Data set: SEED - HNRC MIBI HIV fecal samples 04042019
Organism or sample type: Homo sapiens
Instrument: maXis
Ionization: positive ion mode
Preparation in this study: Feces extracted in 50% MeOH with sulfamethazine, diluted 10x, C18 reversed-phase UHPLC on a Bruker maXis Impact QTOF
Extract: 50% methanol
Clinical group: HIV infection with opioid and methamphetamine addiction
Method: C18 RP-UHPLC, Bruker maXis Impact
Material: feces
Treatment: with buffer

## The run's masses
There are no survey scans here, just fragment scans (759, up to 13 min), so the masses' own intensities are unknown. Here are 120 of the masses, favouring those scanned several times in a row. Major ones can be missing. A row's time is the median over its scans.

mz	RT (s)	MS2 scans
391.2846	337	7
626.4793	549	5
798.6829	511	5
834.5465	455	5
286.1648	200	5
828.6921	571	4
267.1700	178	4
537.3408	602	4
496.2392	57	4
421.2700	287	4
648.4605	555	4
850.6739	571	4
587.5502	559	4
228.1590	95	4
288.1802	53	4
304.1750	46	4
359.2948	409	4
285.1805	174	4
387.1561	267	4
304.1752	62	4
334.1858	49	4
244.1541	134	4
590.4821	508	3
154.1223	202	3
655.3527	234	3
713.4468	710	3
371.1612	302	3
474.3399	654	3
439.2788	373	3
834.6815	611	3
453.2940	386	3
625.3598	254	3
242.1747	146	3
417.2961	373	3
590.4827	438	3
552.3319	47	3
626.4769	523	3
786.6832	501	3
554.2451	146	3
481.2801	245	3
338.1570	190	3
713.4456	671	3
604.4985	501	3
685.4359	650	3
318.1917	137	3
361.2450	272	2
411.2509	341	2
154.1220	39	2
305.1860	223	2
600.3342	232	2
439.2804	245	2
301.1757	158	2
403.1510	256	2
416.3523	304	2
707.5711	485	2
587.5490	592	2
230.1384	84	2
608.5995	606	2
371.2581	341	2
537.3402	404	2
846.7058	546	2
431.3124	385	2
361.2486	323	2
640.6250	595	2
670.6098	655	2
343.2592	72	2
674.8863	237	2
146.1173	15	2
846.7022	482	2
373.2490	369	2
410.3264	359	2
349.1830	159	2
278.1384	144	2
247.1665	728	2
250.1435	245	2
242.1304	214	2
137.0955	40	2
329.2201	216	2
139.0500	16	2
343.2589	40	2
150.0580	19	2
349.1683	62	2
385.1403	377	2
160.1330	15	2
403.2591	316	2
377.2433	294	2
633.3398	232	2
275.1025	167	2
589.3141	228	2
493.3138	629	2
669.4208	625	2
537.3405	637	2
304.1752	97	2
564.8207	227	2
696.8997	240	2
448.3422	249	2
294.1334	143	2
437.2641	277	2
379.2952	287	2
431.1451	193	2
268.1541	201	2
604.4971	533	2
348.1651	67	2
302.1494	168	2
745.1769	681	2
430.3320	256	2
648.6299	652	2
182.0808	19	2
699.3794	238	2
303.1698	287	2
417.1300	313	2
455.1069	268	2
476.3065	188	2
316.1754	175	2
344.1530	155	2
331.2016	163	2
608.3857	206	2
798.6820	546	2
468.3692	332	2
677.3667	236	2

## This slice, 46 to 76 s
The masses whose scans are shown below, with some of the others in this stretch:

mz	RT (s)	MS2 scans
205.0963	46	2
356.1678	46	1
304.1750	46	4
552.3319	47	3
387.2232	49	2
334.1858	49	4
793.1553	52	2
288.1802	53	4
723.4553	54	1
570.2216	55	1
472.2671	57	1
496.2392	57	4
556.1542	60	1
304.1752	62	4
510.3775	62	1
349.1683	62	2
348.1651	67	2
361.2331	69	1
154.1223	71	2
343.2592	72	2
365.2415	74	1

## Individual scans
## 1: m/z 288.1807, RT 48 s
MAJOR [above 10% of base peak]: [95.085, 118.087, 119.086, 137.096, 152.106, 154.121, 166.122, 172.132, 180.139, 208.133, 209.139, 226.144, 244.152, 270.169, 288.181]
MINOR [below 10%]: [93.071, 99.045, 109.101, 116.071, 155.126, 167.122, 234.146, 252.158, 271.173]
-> Peaks explained: 270.169 C14H24NO4+, 226.144 C12H20NO3+, 208.133 C12H18NO2+, 172.132 C9H18NO2+, 166.122 C10H16NO+, 152.106 C9H14NO+. C14H26NO5+; most likely C14H25NO5 as [M+H]+. No structure assigned. Confidence 0.97.

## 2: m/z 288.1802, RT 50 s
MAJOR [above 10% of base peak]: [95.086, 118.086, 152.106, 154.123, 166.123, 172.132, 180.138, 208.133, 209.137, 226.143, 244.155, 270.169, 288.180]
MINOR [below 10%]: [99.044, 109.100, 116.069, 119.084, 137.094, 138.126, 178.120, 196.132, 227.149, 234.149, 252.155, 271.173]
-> Fragment formulas: 270.169 C14H24NO4+, 208.133 C12H18NO2+. C14H26NO5+; most likely C14H25NO5 as [M+H]+. No structure assigned. Confidence 0.97.

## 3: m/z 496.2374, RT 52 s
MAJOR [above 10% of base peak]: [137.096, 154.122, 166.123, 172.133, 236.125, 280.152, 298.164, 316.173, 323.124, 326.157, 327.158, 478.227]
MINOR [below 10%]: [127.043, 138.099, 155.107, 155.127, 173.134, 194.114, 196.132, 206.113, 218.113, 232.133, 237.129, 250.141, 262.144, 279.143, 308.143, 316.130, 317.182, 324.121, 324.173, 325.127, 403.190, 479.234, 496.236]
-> Losses from the precursor: H2O to 478.227, C6H12O6 to 316.173, C12H20O10 to 172.133. Fragments: 478.227 C21H36NO11+, 298.164 C15H24NO5+, 172.133 C9H18NO2+, 166.123 C10H16NO+, 154.122 C9H16NO+, 137.096 C9H13O+. C21H38NO12+; most likely C21H37NO12 as [M+H]+. No structure assigned. Confidence 0.74.

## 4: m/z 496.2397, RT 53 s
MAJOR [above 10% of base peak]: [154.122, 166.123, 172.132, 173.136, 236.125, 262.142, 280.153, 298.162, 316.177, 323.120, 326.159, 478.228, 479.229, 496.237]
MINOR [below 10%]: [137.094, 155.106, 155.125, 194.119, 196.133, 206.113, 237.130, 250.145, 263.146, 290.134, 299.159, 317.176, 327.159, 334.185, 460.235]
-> Losses from the precursor: H2O to 478.228, C6H12O6 to 316.177. Fragment formulas: 478.228 C21H36NO11+, 196.133 C11H18NO2+, 172.132 C9H18NO2+, 166.123 C10H16NO+, 155.106 C9H15O2+, 154.122 C9H16NO+. C21H38NO12+; most likely C21H37NO12 as [M+H]+. No structure assigned. Confidence 0.74.

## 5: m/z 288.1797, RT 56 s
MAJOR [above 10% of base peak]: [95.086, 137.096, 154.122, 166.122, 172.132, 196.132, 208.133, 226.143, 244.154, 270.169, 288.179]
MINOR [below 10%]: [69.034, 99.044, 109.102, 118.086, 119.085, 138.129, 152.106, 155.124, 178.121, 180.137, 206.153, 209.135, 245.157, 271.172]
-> Fragments: 208.133 C12H18NO2+, 154.122 C9H16NO+. C14H26NO5+; most likely C14H25NO5 as [M+H]+. No structure assigned. Confidence 0.97.

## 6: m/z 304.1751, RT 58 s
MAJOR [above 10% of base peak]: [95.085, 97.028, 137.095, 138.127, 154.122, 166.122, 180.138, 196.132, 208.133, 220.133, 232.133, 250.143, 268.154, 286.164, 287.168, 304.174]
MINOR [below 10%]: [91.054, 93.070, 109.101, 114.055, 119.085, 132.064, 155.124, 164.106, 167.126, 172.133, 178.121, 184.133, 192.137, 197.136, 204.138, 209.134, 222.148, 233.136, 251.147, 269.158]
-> Peaks explained: 286.164 C14H24NO5+, 166.122 C10H16NO+, 154.122 C9H16NO+. C14H26NO6+; most likely C14H25NO6 as [M+H]+. No structure assigned. Confidence 0.97.
Structure candidates for C14H25NO6 [M+H]+, most likely first: O=C(O)CC1(CNCC2(O)OCC(O)C2O)CCCCC1 (in silico): 14%; CC(C)CC1CC(=O)N(CC2(O)OCC(O)C(O)C2O)C1: 3%; none of these: 83%

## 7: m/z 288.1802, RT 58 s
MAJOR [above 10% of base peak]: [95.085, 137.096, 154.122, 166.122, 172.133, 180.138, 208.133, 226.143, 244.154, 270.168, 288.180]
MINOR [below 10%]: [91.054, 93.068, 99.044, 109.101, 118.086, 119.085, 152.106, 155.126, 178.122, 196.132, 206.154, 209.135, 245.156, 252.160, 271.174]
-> C14H26NO5+; most likely C14H25NO5 as [M+H]+. No structure assigned. Confidence 0.97.

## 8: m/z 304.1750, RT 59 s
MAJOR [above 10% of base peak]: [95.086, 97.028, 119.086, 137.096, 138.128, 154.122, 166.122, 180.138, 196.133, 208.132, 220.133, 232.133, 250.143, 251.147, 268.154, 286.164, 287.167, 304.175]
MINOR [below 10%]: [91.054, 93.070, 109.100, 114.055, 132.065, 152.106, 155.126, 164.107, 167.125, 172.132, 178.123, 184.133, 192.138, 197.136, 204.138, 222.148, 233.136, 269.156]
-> C14H26NO6+; most likely C14H25NO6 as [M+H]+. No structure assigned. Confidence 0.97.
Structure candidates for C14H25NO6 [M+H]+, most likely first: O=C(O)CC1(CNCC2(O)OCC(O)C2O)CCCCC1 (in silico): 14%; CC(C)CC1CC(=O)N(CC2(O)OCC(O)C(O)C2O)C1: 3%; none of these: 83%

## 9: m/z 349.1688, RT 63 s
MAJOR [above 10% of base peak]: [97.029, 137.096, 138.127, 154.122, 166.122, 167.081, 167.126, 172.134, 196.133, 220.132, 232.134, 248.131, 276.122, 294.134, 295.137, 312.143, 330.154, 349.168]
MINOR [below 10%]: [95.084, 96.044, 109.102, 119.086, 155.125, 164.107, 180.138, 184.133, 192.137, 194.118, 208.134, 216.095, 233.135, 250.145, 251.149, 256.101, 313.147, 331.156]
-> C15H26NO8+; most likely C15H25NO8 as [M+H]+. No structure assigned. What was isolated is the M+1 isotope of that ion. Confidence 0.79.

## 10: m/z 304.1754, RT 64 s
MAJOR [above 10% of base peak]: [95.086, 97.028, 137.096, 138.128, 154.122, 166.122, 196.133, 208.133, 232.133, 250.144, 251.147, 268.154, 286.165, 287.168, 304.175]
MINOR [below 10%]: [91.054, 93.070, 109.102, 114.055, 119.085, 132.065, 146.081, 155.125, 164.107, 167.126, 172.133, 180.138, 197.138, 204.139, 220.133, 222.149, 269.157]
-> Fragments: 166.122 C10H16NO+, 154.122 C9H16NO+. C14H26NO6+; most likely C14H25NO6 as [M+H]+. No structure assigned. Confidence 0.98.
Structure candidates for C14H25NO6 [M+H]+, most likely first: O=C(O)CC1(CNCC2(O)OCC(O)C2O)CCCCC1 (in silico): 14%; CC(C)CC1CC(=O)N(CC2(O)OCC(O)C(O)C2O)C1: 3%; none of these: 83%

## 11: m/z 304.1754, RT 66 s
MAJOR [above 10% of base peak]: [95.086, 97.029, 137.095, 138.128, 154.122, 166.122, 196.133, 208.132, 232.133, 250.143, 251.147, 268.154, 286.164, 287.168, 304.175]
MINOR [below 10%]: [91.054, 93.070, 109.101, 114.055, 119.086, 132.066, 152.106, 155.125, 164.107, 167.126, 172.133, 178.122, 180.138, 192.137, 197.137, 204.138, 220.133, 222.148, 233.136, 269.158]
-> Assigned product ions: 250.143 C14H20NO3+, 166.122 C10H16NO+, 154.122 C9H16NO+. C14H26NO6+; most likely C14H25NO6 as [M+H]+. No structure assigned. Confidence 0.98.
Structure candidates for C14H25NO6 [M+H]+, most likely first: O=C(O)CC1(CNCC2(O)OCC(O)C2O)CCCCC1 (in silico): 14%; CC(C)CC1CC(=O)N(CC2(O)OCC(O)C(O)C2O)C1: 3%; none of these: 83%

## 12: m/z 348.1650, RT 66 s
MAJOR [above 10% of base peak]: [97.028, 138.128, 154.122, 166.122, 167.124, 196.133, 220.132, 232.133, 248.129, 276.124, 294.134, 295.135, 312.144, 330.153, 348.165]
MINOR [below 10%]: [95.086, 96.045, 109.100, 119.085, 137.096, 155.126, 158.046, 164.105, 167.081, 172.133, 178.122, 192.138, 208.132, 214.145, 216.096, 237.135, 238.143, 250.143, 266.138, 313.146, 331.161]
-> Assigned product ions: 294.134 C15H20NO5+, 166.122 C10H16NO+. Composition C15H26NO8+; not identified further. Confidence 0.98.

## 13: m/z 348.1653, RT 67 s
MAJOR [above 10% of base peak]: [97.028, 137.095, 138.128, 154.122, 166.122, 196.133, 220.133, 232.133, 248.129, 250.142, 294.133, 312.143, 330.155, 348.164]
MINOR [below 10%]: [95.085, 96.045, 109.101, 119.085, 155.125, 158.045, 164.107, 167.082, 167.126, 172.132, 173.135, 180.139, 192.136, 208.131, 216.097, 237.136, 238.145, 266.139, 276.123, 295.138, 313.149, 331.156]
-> Assigned ions: 294.133 C15H20NO5+, 166.122 C10H16NO+. Composition C15H26NO8+; not identified further. Confidence 0.98.

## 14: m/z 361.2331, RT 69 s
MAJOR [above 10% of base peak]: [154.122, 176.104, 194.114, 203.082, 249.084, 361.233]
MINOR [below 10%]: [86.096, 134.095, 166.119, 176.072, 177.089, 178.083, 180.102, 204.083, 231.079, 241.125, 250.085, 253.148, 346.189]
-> Small ions: 134.095 C9H12N+, 86.096 C5H12N+.

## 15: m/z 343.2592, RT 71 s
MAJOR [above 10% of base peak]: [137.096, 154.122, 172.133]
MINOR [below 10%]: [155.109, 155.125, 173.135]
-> Peaks explained: 172.133 C9H18NO2+, 154.122 C9H16NO+, 137.096 C9H13O+. Composition C18H35N2O4+; not identified further. Confidence 1.00. Likely class: Carboxylic acids and derivatives.

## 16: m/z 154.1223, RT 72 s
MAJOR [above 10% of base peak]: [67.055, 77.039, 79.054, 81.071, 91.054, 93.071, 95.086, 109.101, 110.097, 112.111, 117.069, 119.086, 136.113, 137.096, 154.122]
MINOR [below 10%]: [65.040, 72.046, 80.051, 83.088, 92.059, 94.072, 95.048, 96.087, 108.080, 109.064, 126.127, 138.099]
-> Fragments: 137.096 C9H13O+, 136.113 C9H14N+, 95.086 C7H11+, 91.054 C7H7+. Composition C9H16NO+; not identified further. Confidence 1.00.

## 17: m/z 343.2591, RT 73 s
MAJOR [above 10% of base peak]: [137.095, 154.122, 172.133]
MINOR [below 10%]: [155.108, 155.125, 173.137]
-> Assigned product ions: 172.133 C9H18NO2+, 154.122 C9H16NO+. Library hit: gabapentin; C9H17NO2; [2M+H]+; NCC1(CC(=O)O)CCCCC1.

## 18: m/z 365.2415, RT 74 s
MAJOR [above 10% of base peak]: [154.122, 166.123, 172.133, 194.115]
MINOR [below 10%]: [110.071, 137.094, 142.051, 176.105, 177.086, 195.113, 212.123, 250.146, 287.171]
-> Comes out with scan 17, and the two masses fit one molecule, C9H17NO2, as [2M+H]+ there and [2M+Na]+ here. So this ion is probably C18H34N2NaO4+.

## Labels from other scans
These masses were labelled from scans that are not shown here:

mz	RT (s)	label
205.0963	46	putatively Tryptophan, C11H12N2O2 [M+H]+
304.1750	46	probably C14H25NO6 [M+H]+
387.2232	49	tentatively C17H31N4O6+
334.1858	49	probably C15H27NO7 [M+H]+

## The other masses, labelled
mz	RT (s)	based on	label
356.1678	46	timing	probably [M+Na]+ of the molecule that gives 334.1858 (C15H27NO7)
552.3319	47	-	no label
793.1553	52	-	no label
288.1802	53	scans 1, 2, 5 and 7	probably C14H25NO5 [M+H]+
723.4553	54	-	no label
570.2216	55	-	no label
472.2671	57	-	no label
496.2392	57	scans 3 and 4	probably C21H37NO12 [M+H]+
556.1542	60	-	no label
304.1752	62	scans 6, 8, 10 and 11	probably C14H25NO6 [M+H]+
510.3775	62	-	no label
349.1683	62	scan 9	perhaps an isotope peak of C15H26NO8+
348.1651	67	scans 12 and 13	C15H26NO8+
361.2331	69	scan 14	no label
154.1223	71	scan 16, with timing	probably [M+H-H2O]+ of the molecule that gives 343.2592 (putatively gabapentin)
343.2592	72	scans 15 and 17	putatively gabapentin, C9H17NO2 [2M+H]+
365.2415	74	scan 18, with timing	probably [2M+Na]+ of the molecule that gives 343.2592 (putatively gabapentin)

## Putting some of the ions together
- At 49 s, 2 masses probably come from one molecule, C15H27NO7: 334.1858 [M+H]+ and 356.1678 [M+Na]+.
- At 72 s, 3 masses probably come from one molecule, putatively gabapentin (C9H17NO2): 343.2592 [2M+H]+, 154.1223 [M+H-H2O]+ and 365.2415 [2M+Na]+.